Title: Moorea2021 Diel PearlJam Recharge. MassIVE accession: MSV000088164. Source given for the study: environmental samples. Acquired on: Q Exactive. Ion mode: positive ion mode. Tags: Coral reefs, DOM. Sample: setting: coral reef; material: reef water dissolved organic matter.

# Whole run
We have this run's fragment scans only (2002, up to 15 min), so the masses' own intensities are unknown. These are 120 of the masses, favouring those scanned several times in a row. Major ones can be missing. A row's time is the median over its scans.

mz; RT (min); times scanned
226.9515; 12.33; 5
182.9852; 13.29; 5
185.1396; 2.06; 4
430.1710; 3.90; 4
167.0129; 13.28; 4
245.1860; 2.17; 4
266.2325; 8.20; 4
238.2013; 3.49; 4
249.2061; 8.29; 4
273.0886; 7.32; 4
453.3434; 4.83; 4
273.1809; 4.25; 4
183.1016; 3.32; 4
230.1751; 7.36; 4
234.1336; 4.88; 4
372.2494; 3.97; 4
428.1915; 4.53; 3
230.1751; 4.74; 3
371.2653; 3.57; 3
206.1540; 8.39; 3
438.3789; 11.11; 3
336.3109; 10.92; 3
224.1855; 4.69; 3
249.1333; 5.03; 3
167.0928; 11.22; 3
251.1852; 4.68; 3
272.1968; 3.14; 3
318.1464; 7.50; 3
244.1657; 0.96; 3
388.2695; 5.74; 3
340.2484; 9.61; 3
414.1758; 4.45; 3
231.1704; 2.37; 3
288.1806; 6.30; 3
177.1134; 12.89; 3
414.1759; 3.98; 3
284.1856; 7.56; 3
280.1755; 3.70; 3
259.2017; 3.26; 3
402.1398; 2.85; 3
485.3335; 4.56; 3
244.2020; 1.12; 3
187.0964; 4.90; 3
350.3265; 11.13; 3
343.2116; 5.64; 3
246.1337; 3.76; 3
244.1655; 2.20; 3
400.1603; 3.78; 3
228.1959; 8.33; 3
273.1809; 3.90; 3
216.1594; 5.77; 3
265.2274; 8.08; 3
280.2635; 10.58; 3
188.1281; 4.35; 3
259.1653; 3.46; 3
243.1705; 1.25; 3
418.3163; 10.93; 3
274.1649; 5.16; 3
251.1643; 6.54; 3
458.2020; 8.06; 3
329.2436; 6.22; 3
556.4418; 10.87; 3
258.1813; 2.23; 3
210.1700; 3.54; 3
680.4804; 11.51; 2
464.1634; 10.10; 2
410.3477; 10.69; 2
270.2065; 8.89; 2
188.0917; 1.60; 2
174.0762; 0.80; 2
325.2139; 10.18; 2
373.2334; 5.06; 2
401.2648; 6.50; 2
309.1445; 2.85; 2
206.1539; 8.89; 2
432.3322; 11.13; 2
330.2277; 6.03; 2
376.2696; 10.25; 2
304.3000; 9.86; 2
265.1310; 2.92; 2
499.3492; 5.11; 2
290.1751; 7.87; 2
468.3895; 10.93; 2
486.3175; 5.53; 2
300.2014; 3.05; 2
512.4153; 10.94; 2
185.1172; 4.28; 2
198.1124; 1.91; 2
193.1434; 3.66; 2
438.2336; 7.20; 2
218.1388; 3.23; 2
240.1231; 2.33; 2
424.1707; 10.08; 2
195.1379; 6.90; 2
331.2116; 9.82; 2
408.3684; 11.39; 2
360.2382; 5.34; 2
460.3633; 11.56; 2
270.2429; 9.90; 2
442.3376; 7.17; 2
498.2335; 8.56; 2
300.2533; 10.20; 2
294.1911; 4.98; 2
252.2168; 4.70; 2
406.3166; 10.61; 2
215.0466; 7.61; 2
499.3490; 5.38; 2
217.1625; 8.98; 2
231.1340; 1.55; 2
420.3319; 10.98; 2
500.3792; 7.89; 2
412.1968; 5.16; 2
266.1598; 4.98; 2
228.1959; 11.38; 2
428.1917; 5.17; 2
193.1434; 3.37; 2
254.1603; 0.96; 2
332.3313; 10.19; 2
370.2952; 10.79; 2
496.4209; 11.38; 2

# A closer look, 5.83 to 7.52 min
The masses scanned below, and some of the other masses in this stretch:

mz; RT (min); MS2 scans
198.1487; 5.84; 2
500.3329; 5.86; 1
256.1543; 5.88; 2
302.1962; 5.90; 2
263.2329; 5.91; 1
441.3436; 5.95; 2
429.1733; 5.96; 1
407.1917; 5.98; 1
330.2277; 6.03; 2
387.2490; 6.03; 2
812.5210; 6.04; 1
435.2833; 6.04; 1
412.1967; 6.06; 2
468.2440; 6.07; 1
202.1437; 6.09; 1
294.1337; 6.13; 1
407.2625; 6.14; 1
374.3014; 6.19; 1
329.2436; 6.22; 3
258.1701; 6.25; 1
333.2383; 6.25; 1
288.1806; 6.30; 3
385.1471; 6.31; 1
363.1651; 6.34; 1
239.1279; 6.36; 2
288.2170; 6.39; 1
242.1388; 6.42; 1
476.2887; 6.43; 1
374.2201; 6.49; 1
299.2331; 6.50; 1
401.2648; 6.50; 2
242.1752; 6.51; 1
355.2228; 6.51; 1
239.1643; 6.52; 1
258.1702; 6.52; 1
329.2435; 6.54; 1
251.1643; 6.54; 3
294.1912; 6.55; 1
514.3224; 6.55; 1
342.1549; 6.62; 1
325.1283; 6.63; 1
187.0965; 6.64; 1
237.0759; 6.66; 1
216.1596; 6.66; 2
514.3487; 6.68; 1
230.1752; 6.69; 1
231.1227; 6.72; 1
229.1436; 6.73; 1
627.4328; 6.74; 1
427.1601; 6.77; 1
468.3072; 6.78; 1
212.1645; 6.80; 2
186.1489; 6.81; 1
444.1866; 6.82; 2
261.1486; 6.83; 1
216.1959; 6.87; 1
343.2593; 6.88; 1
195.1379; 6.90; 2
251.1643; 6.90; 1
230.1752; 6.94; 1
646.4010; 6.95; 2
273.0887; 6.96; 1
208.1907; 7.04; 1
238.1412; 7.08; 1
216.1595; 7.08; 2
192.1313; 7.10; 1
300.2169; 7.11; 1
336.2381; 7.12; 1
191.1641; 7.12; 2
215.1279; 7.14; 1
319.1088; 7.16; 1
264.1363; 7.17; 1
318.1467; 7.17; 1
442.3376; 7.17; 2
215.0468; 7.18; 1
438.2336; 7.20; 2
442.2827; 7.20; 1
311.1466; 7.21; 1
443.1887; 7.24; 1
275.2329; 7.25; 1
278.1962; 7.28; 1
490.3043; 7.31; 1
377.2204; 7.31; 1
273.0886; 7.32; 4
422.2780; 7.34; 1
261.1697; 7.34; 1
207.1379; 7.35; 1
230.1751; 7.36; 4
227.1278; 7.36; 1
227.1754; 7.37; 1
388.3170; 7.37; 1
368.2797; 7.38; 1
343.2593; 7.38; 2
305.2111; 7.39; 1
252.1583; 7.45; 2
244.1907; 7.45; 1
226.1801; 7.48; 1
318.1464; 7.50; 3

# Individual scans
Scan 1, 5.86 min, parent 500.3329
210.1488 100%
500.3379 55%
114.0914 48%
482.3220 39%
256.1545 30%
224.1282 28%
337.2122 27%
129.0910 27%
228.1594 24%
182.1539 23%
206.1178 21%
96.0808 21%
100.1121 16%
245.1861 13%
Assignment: Mass differences fit H2O to 482.3220. Tentative formulas, best first: C25H46N3O7+ 0.86. The first would be C25H45N3O7 as [M+H]+. Assuming C25H46N3O7+: peaks explained: 482.3220 C25H44N3O6+, 337.2122 C18H29N2O4+, 256.1545 C13H22NO4+, 245.1861 C12H25N2O3+, 228.1594 C12H22NO3+, 224.1282 C12H18NO3+, 210.1488 C12H20NO2+, 206.1178 C12H16NO2+, 182.1539 C11H20NO+, 129.0910 C7H13O2+, 114.0914 C6H12NO+, 100.1121 C6H14N+, 96.0808 C6H10N+. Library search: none.

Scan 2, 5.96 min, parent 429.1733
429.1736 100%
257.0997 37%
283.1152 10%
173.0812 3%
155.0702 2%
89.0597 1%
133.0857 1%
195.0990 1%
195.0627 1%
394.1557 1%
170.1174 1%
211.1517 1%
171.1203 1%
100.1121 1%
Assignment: Tentatively O=C(O)CCCCC(=O)OCCOCCOCCOC(=O)CCCCC(=O)O or a related isomer (C18H30O10, [M+Na]+). Class: Carboxylic acids and derivatives.
Fragment ions: m/z 155.0702 C8H11O3+; m/z 173.0812 C8H13O4+; m/z 257.0997 C10H18NaO6+ (C8H12O4 lost); m/z 283.1152 C12H20NaO6+ (C6H10O4 lost); m/z 429.1736 C18H30NaO10+ (precursor)
Chance of each structure for C18H30O10 [M+Na]+: O=C(O)CCCCC(=O)OCCOCCOCCOC(=O)CCCCC(=O)O 38%; something else 62%

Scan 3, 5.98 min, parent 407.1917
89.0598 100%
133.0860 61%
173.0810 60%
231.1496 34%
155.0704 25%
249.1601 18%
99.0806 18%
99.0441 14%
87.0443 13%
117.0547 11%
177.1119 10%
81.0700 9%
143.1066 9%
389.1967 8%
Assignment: Elutes with scan 2, and together they fit one molecule, C18H30O10, as [M+Na]+ there and [M+H]+ here. The ion is then C18H31O10+.
Fragment ions: m/z 81.0700 C6H9+; m/z 87.0443 C4H7O2+; m/z 89.0598 C4H9O2+; m/z 99.0441 C5H7O2+; m/z 99.0806 C6H11O+; m/z 117.0547 C5H9O3+; m/z 133.0860 C6H13O3+; m/z 143.1066 C8H15O2+; m/z 155.0704 C8H11O3+; m/z 173.0810 C8H13O4+; m/z 177.1119 C8H17O4+
Chance of each structure for C18H30O10 [M+H]+: O=C(O)CCCCC(=O)OCCOCCOCCOC(=O)CCCCC(=O)O 27%; something else 73%

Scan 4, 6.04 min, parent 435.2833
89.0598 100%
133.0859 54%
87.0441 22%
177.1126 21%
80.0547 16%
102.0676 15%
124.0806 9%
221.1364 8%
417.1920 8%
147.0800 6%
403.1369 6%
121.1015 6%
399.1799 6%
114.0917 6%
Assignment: By mass alone: 133.0859 C6H13O3+, 121.1015 C9H13+, 114.0917 C6H12NO+, 89.0598 C4H9O2+, 87.0441 C4H7O2+. Possible markers: 133.0859 (polyethylene glycol unit), 89.0598 (polyethylene glycol unit). No confident formula. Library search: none.

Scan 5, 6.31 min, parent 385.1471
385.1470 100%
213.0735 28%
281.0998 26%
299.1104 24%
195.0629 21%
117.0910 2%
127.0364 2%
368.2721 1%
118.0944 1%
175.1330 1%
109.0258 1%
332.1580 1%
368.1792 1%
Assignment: Likely CC(O)CC(=O)OC(C)CC(=O)OC(C)CC(=O)OC(C)CC(=O)O (C16H26O9, [M+Na]+). Class: Carboxylic acids and derivatives.
Fragment ions: m/z 117.0910 C6H13O2+; m/z 127.0364 C4H8NaO3+; m/z 195.0629 C8H12NaO4+ (C8H14O5 lost); m/z 213.0735 C8H14NaO5+ (C8H12O4 lost); m/z 281.0998 C12H18NaO6+ (C4H8O3 lost); m/z 299.1104 C12H20NaO7+ (C4H6O2 lost); m/z 385.1470 C16H26NaO9+ (precursor)
Chance of each structure for C16H26O9 [M+Na]+: CC(O)CC(=O)OC(C)CC(=O)OC(C)CC(=O)OC(C)CC(=O)O 78%; something else 22%

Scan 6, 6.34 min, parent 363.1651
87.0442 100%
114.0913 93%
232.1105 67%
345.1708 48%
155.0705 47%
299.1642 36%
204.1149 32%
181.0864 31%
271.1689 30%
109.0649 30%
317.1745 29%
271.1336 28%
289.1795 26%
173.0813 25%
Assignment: Appears at about the same time as scan 5, and together they fit one molecule, C16H26O9, as [M+Na]+ there and [M+H]+ here. So this ion is probably C16H27O9+.

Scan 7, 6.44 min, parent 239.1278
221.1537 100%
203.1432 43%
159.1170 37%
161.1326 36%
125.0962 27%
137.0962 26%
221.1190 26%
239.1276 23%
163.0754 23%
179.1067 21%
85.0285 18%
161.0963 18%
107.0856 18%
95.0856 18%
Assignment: Ion C13H19O4+, likely [M+H]+ of C13H18O4; structure open.
Fragment ions: m/z 85.0285 C4H5O2+ (C9H14O2 lost); m/z 95.0856 C7H11+ (C6H8O4 lost); m/z 107.0856 C8H11+ (C5H8O4 lost); m/z 125.0962 C8H13O+ (C5H6O3 lost); m/z 137.0962 C9H13O+ (C4H6O3 lost); m/z 159.1170 C12H15+ (CH4O4 lost); m/z 161.0963 C11H13O+ (C2H6O3 lost); m/z 161.1326 C12H17+ (CH2O4 lost); m/z 163.0754 C10H11O2+ (C3H8O2 lost); m/z 179.1067 C11H15O2+ (C2H4O2 lost); m/z 239.1276 C13H19O4+ (precursor)

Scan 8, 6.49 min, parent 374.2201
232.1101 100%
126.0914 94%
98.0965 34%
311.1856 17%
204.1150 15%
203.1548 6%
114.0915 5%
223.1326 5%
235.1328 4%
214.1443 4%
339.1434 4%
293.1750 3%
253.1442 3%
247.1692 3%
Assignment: By mass alone: 126.0914 C7H12NO+, 114.0915 C6H12NO+, 98.0965 C6H12N+. Tentative formulas, best first: C17H33N3O4P+ 0.11; C18H33ClN3O3+ 0.09. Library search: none.

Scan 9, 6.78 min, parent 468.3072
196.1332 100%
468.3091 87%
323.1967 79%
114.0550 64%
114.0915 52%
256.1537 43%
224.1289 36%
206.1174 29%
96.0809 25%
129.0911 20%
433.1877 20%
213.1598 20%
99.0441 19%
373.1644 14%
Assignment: By mass alone: 129.0911 C7H13O2+, 114.0915 C6H12NO+, 114.0550 C5H8NO2+, 99.0441 C5H7O2+, 96.0809 C6H10N+. Tentative formulas, best first: C24H42N3O6+ 0.48. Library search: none.

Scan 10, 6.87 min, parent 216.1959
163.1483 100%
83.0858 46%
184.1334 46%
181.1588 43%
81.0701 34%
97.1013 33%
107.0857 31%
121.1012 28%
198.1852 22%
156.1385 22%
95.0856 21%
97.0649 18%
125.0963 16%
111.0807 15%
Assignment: Ion C12H26NO2+, likely [M+H]+ of C12H25NO2; structure open.
Fragment ions: m/z 81.0701 C6H9+; m/z 83.0858 C6H11+ (C6H15NO2 lost); m/z 95.0856 C7H11+; m/z 97.0649 C6H9O+; m/z 97.1013 C7H13+ (C5H13NO2 lost); m/z 107.0857 C8H11+; m/z 111.0807 C7H11O+; m/z 121.1012 C9H13+; m/z 156.1385 C9H18NO+ (C3H8O lost); m/z 163.1483 C12H19+ (2 H2O + NH3 lost); m/z 181.1588 C12H21O+ (H2O + NH3 lost); m/z 198.1852 C12H24NO+ (H2O lost)
Chance of each structure for C12H25NO2 [M+H]+: 12-hydroxydodecanamide, NC(=O)CCCCCCCCCCCO 16%; 12-Aminododecanoic acid, NCCCCCCCCCCCC(=O)O 4%; something else 80%

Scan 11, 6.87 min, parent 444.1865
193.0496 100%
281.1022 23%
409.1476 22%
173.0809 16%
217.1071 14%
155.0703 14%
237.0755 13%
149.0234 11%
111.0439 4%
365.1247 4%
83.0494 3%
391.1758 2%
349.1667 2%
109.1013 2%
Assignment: Ion C20H30NO10+, likely [M+NH4]+ of C20H26O10; structure open.
Fragment ions: m/z 111.0439 C6H7O2+; m/z 149.0234 C8H5O3+; m/z 155.0703 C8H11O3+; m/z 173.0809 C8H13O4+; m/z 193.0496 C10H9O4+; m/z 217.1071 C10H17O5+; m/z 237.0755 C12H13O5+; m/z 281.1022 C14H17O6+ (C6H13NO4 lost)

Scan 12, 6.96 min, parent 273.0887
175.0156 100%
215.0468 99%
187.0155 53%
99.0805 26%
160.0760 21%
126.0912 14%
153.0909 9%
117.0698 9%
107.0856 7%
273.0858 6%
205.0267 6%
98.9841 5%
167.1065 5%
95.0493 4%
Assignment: Best ion formula, uncertain: C12H18O5P+.
Fragment ions: m/z 95.0493 C6H7O+ (C6H11O4P lost); m/z 98.9841 H4O4P+ (C12H14O lost); m/z 99.0805 C6H11O+ (C6H7O4P lost); m/z 107.0856 C8H11+ (C4H7O5P lost); m/z 117.0698 C9H9+ (C3H9O5P lost); m/z 153.0909 C9H13O2+ (C3H5O3P lost); m/z 167.1065 C10H15O2+ (C2H3O3P lost); m/z 175.0156 C6H8O4P+ (C6H10O lost); m/z 187.0155 C7H8O4P+ (C5H10O lost); m/z 205.0267 C7H10O5P+ (C5H8 lost); m/z 215.0468 C9H12O4P+ (C3H6O lost); m/z 273.0858 C12H18O5P+ (precursor)

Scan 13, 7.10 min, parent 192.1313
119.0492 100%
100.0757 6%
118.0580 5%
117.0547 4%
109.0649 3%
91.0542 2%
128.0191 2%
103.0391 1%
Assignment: Best ion formula, uncertain: C9H19O4+. What was isolated is the M+1 isotope of that ion.

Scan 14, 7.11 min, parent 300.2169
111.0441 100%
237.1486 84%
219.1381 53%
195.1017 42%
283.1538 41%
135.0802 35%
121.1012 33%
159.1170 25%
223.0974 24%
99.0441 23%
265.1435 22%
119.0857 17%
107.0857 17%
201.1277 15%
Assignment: Ion C16H30NO4+, likely [M+NH4]+ of C16H26O4; structure open.
Fragment ions: m/z 99.0441 C5H7O2+; m/z 107.0857 C8H11+ (C8H19NO4 lost); m/z 111.0441 C6H7O2+ (C10H23NO2 lost); m/z 119.0857 C9H11+; m/z 121.1012 C9H13+ (C7H17NO4 lost); m/z 135.0802 C9H11O+; m/z 159.1170 C12H15+; m/z 201.1277 C14H17O+; m/z 219.1381 C14H19O2+; m/z 237.1486 C14H21O3+

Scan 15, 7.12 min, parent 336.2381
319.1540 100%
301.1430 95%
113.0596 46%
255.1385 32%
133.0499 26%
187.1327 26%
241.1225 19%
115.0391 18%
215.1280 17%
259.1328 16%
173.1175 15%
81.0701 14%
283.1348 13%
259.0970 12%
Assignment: Best ion formula, uncertain: C16H34NO6+. A better scan would help confirm this. Some main peaks are unassigned, so the spectrum may be mixed.

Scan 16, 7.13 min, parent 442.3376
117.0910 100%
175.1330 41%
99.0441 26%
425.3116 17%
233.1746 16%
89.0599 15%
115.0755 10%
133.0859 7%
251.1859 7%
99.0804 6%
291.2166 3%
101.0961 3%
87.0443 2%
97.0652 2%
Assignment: Likely PPG (7), CC(O)COC(C)COC(C)COC(C)COC(C)COC(C)COC(C)CO (C21H44O8, [M+NH4]+). Class: Organooxygen compounds.
Fragment ions: m/z 89.0599 C4H9O2+ (*COC(C)CO); m/z 99.0441 C5H7O2+; m/z 99.0804 C6H11O+; m/z 115.0755 C6H11O2+; m/z 117.0910 C6H13O2+; m/z 133.0859 C6H13O3+; m/z 175.1330 C9H19O3+; m/z 233.1746 C12H25O4+; m/z 251.1859 C12H27O5+ (C9H21NO3 lost); m/z 425.3116 C21H45O8+ (NH3 lost)
Chance of each structure for C21H44O8 [M+NH4]+: PPG (7), CC(O)COC(C)COC(C)COC(C)COC(C)COC(C)COC(C)CO 73%; CC(O)COCC(C)OCC(C)OCC(C)OCC(C)OCC(C)OCC(C)O 4%; something else 23%

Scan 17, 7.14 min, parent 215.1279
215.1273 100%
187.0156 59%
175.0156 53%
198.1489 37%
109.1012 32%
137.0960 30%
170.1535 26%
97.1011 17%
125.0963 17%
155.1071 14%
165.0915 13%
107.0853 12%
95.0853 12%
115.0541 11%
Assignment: Ion C11H19O4+, likely [M+H]+ of C11H18O4; structure open.
Fragment ions: m/z 95.0853 C7H11+ (C4H8O4 lost); m/z 97.1011 C7H13+ (C4H6O4 lost); m/z 107.0853 C8H11+ (C3H8O4 lost); m/z 109.1012 C8H13+ (C3H6O4 lost); m/z 115.0541 C9H7+; m/z 125.0963 C8H13O+ (C3H6O3 lost); m/z 137.0960 C9H13O+ (C2H6O3 lost); m/z 155.1071 C9H15O2+ (C2H4O2 lost); m/z 165.0915 C10H13O2+; m/z 215.1273 C11H19O4+ (precursor)

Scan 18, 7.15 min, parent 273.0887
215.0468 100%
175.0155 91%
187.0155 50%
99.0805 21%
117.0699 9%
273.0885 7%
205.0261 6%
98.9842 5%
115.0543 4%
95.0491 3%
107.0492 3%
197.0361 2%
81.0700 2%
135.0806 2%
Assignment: Best ion formula, uncertain: C12H18O5P+.
Fragment ions: m/z 98.9842 H4O4P+ (C12H14O lost); m/z 99.0805 C6H11O+ (C6H7O4P lost); m/z 117.0699 C9H9+ (C3H9O5P lost); m/z 175.0155 C6H8O4P+ (C6H10O lost); m/z 187.0155 C7H8O4P+ (C5H10O lost); m/z 205.0261 C7H10O5P+ (C5H8 lost); m/z 215.0468 C9H12O4P+ (C3H6O lost); m/z 273.0885 C12H18O5P+ (precursor)

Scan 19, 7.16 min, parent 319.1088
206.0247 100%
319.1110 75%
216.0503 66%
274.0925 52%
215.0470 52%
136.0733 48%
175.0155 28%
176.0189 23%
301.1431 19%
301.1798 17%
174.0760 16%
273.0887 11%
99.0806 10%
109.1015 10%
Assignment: By mass alone: 109.1015 C8H13+, 99.0806 C6H11O+. No confident formula. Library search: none.

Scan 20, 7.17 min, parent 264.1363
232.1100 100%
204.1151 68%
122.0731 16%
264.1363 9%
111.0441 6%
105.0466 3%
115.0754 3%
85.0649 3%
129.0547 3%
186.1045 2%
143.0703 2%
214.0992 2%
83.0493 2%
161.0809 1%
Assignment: Best ion formula, uncertain: C12H23ClNO3+.
Fragment ions: m/z 111.0441 C6H7O2+; m/z 122.0731 C5H13ClN+ (C7H10O3 lost); m/z 204.1151 C10H19ClNO+ (C2H4O2 lost); m/z 232.1100 C11H19ClNO2+ (CH4O lost); m/z 264.1363 C12H23ClNO3+ (precursor)

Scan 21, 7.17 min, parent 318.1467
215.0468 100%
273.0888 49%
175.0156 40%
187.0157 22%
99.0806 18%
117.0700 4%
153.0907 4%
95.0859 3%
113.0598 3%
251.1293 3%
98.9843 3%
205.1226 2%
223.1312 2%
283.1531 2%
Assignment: Mass differences fit C2H7N to 273.0888. Tentative formulas, best first: C14H25NO5P+ 0.59. The first would be C14H24NO5P as [M+H]+. Assuming C14H25NO5P+: assigned ions: 273.0888 C12H18O5P+, 215.0468 C9H12O4P+, 187.0157 C7H8O4P+, 175.0156 C6H8O4P+, 117.0700 C9H9+, 99.0806 C6H11O+. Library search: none.

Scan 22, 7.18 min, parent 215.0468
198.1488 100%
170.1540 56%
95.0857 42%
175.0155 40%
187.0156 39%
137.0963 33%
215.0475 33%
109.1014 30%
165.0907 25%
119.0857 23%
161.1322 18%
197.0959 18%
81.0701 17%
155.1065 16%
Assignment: Ion formula C9H12O4P+; adduct and structure open. A better scan would help confirm this.

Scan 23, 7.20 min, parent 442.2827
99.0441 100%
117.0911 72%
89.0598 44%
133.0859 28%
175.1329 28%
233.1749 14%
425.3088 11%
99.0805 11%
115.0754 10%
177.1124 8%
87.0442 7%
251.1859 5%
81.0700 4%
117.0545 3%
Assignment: By mass alone: 133.0859 C6H13O3+, 117.0911 C6H13O2+, 115.0754 C6H11O2+, 99.0805 C6H11O+, 99.0441 C5H7O2+, 89.0598 C4H9O2+, 87.0442 C4H7O2+. Possible markers: 133.0859 (polyethylene glycol unit), 89.0598 (polyethylene glycol unit). No confident formula. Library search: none.

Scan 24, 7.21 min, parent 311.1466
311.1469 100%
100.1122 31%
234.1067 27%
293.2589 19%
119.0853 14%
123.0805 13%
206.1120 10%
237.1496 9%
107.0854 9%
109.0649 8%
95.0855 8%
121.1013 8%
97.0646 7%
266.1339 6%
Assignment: Best ion formula, uncertain: C14H24NaO6+. This ion alone may not settle the call.
Fragment ions: m/z 95.0855 C7H11+; m/z 97.0646 C6H9O+; m/z 107.0854 C8H11+; m/z 109.0649 C7H9O+; m/z 119.0853 C9H11+; m/z 121.1013 C9H13+ (C5H11NaO6 lost); m/z 123.0805 C8H11O+ (C6H13NaO5 lost); m/z 237.1496 C14H21O3+; m/z 311.1469 C14H24NaO6+ (precursor)

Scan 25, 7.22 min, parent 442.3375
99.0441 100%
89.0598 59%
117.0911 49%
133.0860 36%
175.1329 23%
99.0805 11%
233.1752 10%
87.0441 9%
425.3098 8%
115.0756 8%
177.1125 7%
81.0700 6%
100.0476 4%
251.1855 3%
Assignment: Tentatively PPG (7), CC(O)COC(C)COC(C)COC(C)COC(C)COC(C)COC(C)CO or a related isomer (C21H44O8, [M+NH4]+).
Fragment ions: m/z 81.0700 C6H9+; m/z 87.0441 C4H7O2+; m/z 89.0598 C4H9O2+; m/z 99.0441 C5H7O2+; m/z 99.0805 C6H11O+; m/z 115.0756 C6H11O2+; m/z 117.0911 C6H13O2+; m/z 133.0860 C6H13O3+; m/z 175.1329 C9H19O3+; m/z 177.1125 C8H17O4+; m/z 233.1752 C12H25O4+; m/z 425.3098 C21H45O8+ (NH3 lost)

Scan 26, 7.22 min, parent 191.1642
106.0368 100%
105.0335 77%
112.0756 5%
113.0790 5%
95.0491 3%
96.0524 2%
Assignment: Ion formula C10H23O3+; adduct and structure open. A better scan would help confirm this.

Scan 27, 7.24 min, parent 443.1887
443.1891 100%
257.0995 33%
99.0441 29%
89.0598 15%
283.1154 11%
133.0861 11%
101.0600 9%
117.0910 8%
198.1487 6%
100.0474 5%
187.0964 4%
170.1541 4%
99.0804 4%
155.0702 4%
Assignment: Ion C19H32NaO10+, likely [M+Na]+ of C19H32O10; structure open.
Fragment ions: m/z 89.0598 C4H9O2+; m/z 99.0441 C5H7O2+; m/z 99.0804 C6H11O+; m/z 101.0600 C5H9O2+; m/z 117.0910 C6H13O2+; m/z 133.0861 C6H13O3+; m/z 155.0702 C8H11O3+; m/z 187.0964 C9H15O4+; m/z 257.0995 C10H18NaO6+ (C9H14O4 lost); m/z 283.1154 C12H20NaO6+ (C7H12O4 lost); m/z 443.1891 C19H32NaO10+ (precursor)

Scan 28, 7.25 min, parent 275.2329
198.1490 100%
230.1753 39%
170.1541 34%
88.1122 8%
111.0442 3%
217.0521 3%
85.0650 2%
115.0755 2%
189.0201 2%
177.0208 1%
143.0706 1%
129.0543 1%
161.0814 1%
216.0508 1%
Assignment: Best ion formula, uncertain: C14H31N2O3+.
Fragment ions: m/z 88.1122 C5H14N+ (C9H17NO3 lost); m/z 170.1541 C10H20NO+ (C4H11NO2 lost); m/z 198.1490 C11H20NO2+; m/z 230.1753 C12H24NO3+ (C2H7N lost)
Chance of each structure for C14H27NO3 [M+NH4]+: 7-(heptylamino)-7-oxoheptanoic acid, CCCCCCCNC(=O)CCCCCC(=O)O 42%; 8-(hexylamino)-8-oxooctanoic acid, CCCCCCNC(=O)CCCCCCC(=O)O 7%; something else 51%

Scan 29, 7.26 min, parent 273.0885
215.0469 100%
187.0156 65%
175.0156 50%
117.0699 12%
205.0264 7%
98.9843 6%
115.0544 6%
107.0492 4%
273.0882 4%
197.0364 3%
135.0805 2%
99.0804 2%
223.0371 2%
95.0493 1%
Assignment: Best ion formula, uncertain: C12H18O5P+.
Fragment ions: m/z 98.9843 H4O4P+ (C12H14O lost); m/z 115.0544 C9H7+; m/z 117.0699 C9H9+ (C3H9O5P lost); m/z 175.0156 C6H8O4P+ (C6H10O lost); m/z 187.0156 C7H8O4P+ (C5H10O lost); m/z 205.0264 C7H10O5P+ (C5H8 lost); m/z 215.0469 C9H12O4P+ (C3H6O lost); m/z 273.0882 C12H18O5P+ (precursor)

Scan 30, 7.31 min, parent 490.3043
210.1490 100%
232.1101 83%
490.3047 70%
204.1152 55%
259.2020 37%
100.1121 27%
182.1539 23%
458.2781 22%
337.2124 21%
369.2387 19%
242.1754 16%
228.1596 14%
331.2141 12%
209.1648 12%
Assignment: Mass differences fit CH4O to 458.2781. By mass alone: 100.1121 C6H14N+. Tentative formulas, best first: C28H41N3NaO3+ 0.17. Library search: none.

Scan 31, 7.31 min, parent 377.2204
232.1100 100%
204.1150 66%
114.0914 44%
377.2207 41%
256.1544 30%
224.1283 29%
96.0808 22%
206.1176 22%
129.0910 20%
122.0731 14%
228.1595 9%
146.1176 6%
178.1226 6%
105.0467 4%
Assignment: By mass alone: 146.1176 C7H16NO2+, 129.0910 C7H13O2+, 114.0914 C6H12NO+, 96.0808 C6H10N+. Tentative formulas, best first: C17H34N2O5P+ 0.50; C18H34ClN2O4+ 0.09. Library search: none.

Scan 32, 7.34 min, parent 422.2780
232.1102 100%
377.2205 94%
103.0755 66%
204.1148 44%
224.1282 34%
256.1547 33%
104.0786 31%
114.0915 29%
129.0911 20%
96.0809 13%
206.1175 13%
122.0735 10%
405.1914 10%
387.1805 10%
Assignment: Mass differences fit C2H7N to 377.2205. By mass alone: 129.0911 C7H13O2+, 114.0915 C6H12NO+, 103.0755 C5H11O2+, 96.0809 C6H10N+. No confident formula. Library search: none.

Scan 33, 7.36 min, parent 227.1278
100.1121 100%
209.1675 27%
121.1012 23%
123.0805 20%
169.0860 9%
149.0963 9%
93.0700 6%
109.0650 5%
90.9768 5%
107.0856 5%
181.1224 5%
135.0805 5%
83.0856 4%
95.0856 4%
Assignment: Ion C12H19O4+, likely [M+H]+ of C12H18O4; structure open. Some main peaks are unassigned, so the spectrum may be mixed.

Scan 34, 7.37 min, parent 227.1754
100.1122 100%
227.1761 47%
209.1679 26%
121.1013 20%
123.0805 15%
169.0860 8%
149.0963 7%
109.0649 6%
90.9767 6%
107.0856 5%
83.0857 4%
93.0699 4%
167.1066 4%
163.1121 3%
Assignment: Ion formula C12H23N2O2+; adduct and structure open. A better scan would help confirm this.
Fragment ions: m/z 83.0857 C6H11+ (C6H12N2O2 lost); m/z 93.0699 C7H9+ (C5H14N2O2 lost); m/z 100.1122 C6H14N+ (C6H9NO2 lost); m/z 107.0856 C8H11+ (C4H12N2O2 lost); m/z 109.0649 C7H9O+ (C5H14N2O lost); m/z 121.1013 C9H13+ (C3H10N2O2 lost); m/z 123.0805 C8H11O+ (C4H12N2O lost); m/z 149.0963 C10H13O+; m/z 227.1761 C12H23N2O2+ (precursor)

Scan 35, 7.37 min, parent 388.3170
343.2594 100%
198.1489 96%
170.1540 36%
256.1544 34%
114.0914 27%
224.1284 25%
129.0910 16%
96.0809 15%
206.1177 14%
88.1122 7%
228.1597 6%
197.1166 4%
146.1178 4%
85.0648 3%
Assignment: Best ion formula, uncertain: C20H42N3O4+.
Fragment ions: m/z 88.1122 C5H14N+; m/z 96.0809 C6H10N+; m/z 114.0914 C6H12NO+; m/z 129.0910 C7H13O2+; m/z 170.1540 C10H20NO+; m/z 198.1489 C11H20NO2+ (C9H22N2O2 lost); m/z 206.1177 C12H16NO2+; m/z 228.1597 C12H22NO3+ (C8H20N2O lost); m/z 343.2594 C18H35N2O4+ (C2H7N lost)

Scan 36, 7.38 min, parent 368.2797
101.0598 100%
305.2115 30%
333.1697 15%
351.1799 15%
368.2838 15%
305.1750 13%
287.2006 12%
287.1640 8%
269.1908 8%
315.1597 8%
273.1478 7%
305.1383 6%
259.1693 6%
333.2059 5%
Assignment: Ion C21H38NO4+, likely [M+NH4]+ of C21H34O4; structure open.
Fragment ions: m/z 101.0598 C5H9O2+; m/z 269.1908 C19H25O+; m/z 287.2006 C19H27O2+; m/z 305.2115 C19H29O3+; m/z 368.2838 C21H38NO4+ (precursor)

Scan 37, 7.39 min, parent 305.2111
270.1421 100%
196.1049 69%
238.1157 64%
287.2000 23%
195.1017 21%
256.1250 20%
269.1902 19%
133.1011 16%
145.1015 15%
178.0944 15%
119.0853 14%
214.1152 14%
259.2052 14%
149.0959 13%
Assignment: Ion C19H29O3+, likely [M+H]+ of C19H28O3; structure open. Some main peaks are unassigned, so the spectrum may be mixed.

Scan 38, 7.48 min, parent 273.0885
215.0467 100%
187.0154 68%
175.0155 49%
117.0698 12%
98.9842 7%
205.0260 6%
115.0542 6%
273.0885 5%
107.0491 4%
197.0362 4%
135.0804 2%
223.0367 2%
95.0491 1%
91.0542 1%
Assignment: Best ion formula, uncertain: C12H18O5P+.
Fragment ions: m/z 98.9842 H4O4P+ (C12H14O lost); m/z 115.0542 C9H7+; m/z 117.0698 C9H9+ (C3H9O5P lost); m/z 175.0155 C6H8O4P+ (C6H10O lost); m/z 187.0154 C7H8O4P+ (C5H10O lost); m/z 205.0260 C7H10O5P+ (C5H8 lost); m/z 215.0467 C9H12O4P+ (C3H6O lost); m/z 273.0885 C12H18O5P+ (precursor)

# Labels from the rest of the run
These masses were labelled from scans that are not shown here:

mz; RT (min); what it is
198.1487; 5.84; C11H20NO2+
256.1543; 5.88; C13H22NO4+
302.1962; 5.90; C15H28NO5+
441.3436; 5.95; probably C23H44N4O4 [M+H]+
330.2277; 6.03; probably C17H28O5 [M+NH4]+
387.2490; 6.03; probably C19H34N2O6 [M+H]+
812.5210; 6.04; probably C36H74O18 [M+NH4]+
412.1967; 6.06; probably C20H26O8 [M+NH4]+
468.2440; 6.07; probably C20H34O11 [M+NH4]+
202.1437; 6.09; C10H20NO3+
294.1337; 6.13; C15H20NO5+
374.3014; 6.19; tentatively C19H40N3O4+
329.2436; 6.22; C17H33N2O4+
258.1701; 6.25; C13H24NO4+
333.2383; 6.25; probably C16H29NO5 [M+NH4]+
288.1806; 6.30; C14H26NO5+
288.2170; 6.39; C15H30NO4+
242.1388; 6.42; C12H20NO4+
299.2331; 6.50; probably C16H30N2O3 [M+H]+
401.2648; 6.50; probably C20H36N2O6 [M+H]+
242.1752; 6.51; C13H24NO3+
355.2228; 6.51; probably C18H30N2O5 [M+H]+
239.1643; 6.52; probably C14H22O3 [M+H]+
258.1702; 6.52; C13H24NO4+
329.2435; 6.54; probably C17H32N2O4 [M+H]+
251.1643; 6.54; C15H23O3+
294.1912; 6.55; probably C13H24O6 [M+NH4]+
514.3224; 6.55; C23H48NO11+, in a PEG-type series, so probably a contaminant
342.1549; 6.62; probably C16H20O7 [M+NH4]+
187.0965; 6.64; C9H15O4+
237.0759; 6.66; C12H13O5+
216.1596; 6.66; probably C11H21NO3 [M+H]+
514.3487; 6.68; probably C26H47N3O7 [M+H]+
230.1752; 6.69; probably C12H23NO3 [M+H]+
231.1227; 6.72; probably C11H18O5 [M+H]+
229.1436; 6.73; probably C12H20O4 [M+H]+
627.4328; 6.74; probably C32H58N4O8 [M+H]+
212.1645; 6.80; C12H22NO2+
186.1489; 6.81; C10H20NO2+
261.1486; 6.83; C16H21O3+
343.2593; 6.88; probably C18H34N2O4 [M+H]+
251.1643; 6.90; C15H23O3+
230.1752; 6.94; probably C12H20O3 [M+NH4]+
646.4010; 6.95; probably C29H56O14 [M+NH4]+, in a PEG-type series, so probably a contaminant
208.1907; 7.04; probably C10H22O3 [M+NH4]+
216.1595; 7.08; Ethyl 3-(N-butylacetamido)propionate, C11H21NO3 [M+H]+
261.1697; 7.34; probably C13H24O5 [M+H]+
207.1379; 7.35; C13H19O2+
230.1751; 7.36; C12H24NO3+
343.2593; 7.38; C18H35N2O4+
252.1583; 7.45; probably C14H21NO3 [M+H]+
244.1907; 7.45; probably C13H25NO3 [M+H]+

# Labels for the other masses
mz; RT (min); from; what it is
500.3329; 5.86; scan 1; not assigned
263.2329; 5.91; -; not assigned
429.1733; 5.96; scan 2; tentatively O=C(O)CCCCC(=O)OCCOCCOCCOC(=O)CCCCC(=O)O or an isomer, C18H30O10 [M+Na]+, usually a lab contaminant
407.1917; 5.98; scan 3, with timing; probably [M+H]+ of the molecule that gives 429.1733 (tentatively O=C(O)CCCCC(=O)OCCOCCOCCOC(=O)CCCCC(=O)O or an isomer), usually a lab contaminant
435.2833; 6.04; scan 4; not assigned
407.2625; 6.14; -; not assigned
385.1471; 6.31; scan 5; likely CC(O)CC(=O)OC(C)CC(=O)OC(C)CC(=O)OC(C)CC(=O)O, C16H26O9 [M+Na]+
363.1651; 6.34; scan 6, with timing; probably [M+H]+ of the molecule that gives 385.1471 (C16H26O9)
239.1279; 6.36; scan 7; probably C13H18O4 [M+H]+
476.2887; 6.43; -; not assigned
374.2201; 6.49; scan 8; not assigned
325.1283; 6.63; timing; probably [M+H]+ of the molecule that gives 342.1549 (C16H20O7)
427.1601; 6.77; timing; probably [M+H]+ of the molecule that gives 444.1866 (C20H26O10)
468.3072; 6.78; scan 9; not assigned
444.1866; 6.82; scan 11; probably C20H26O10 [M+NH4]+
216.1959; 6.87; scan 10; probably C12H25NO2 [M+H]+
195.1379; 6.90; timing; probably [M+H-H2O]+ of the molecule that gives 230.1752 (C12H20O3)
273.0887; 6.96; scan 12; tentatively C12H18O5P+
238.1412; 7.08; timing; probably [M+Na]+ of the molecule that gives 216.1595 (Ethyl 3-(N-butylacetamido)propionate)
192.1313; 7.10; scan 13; perhaps an isotope peak of C9H19O4+
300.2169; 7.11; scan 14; probably C16H26O4 [M+NH4]+
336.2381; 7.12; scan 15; tentatively C16H34NO6+ (the spectrum may be mixed)
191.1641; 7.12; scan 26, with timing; probably [M+H]+ of the molecule that gives 208.1907 (C10H22O3)
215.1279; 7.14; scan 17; probably C11H18O4 [M+H]+
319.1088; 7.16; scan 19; not assigned
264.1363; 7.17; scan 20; tentatively C12H23ClNO3+
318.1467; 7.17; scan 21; not assigned
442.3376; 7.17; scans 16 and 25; likely PPG (7), C21H44O8 [M+NH4]+, usually a lab contaminant
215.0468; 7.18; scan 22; probably C9H12O4P+
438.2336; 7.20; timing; probably [M+NH4]+ of the molecule that gives 443.1887 (C19H32O10)
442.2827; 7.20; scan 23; not assigned
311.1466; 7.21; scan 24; tentatively C14H24NaO6+
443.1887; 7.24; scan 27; probably C19H32O10 [M+Na]+
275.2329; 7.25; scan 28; tentatively C14H31N2O3+
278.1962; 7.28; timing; probably [M+NH4]+ of the molecule that gives 261.1697 (C13H24O5)
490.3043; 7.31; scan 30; not assigned
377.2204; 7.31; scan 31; not assigned
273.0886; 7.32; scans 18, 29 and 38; tentatively C12H18O5P+
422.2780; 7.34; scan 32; not assigned
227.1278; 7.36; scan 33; probably C12H18O4 [M+H]+ (the spectrum may be mixed)
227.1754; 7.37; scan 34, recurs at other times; probably C12H23N2O2+ (perhaps background, or a peak's tail)
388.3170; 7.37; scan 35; tentatively C20H42N3O4+
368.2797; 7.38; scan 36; probably C21H34O4 [M+NH4]+
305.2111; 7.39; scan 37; probably C19H28O3 [M+H]+ (the spectrum may be mixed)
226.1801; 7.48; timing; probably [M+H-H2O]+ of the molecule that gives 244.1907 (C13H25NO3)
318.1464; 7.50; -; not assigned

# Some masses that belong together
- At 5.96 min, 2 masses probably come from one molecule, tentatively O=C(O)CCCCC(=O)OCCOCCOCCOC(=O)CCCCC(=O)O or an isomer (C18H30O10), usually a lab contaminant: 429.1733 [M+Na]+ and 407.1917 [M+H]+.
- At 6.31 min, 2 masses probably come from one molecule, likely CC(O)CC(=O)OC(C)CC(=O)OC(C)CC(=O)OC(C)CC(=O)O (C16H26O9): 385.1471 [M+Na]+ and 363.1651 [M+H]+.
- At 6.62 min, 2 masses probably come from one molecule, C16H20O7: 342.1549 [M+NH4]+ and 325.1283 [M+H]+.
- At 6.82 min, 2 masses probably come from one molecule, C20H26O10: 444.1866 [M+NH4]+ and 427.1601 [M+H]+.
- At 6.94 min, 2 masses probably come from one molecule, C12H20O3: 230.1752 [M+NH4]+ and 195.1379 [M+H-H2O]+.
- At 7.04 min, 2 masses probably come from one molecule, C10H22O3: 208.1907 [M+NH4]+ and 191.1641 [M+H]+.
- At 7.08 min, 2 masses probably come from one molecule, Ethyl 3-(N-butylacetamido)propionate (C11H21NO3): 216.1595 [M+H]+ and 238.1412 [M+Na]+.
- At 7.24 min, 2 masses probably come from one molecule, C19H32O10: 443.1887 [M+Na]+ and 438.2336 [M+NH4]+.
- At 7.34 min, 2 masses probably come from one molecule, C13H24O5: 261.1697 [M+H]+ and 278.1962 [M+NH4]+.
- At 7.45 min, 2 masses probably come from one molecule, C13H25NO3: 244.1907 [M+H]+ and 226.1801 [M+H-H2O]+.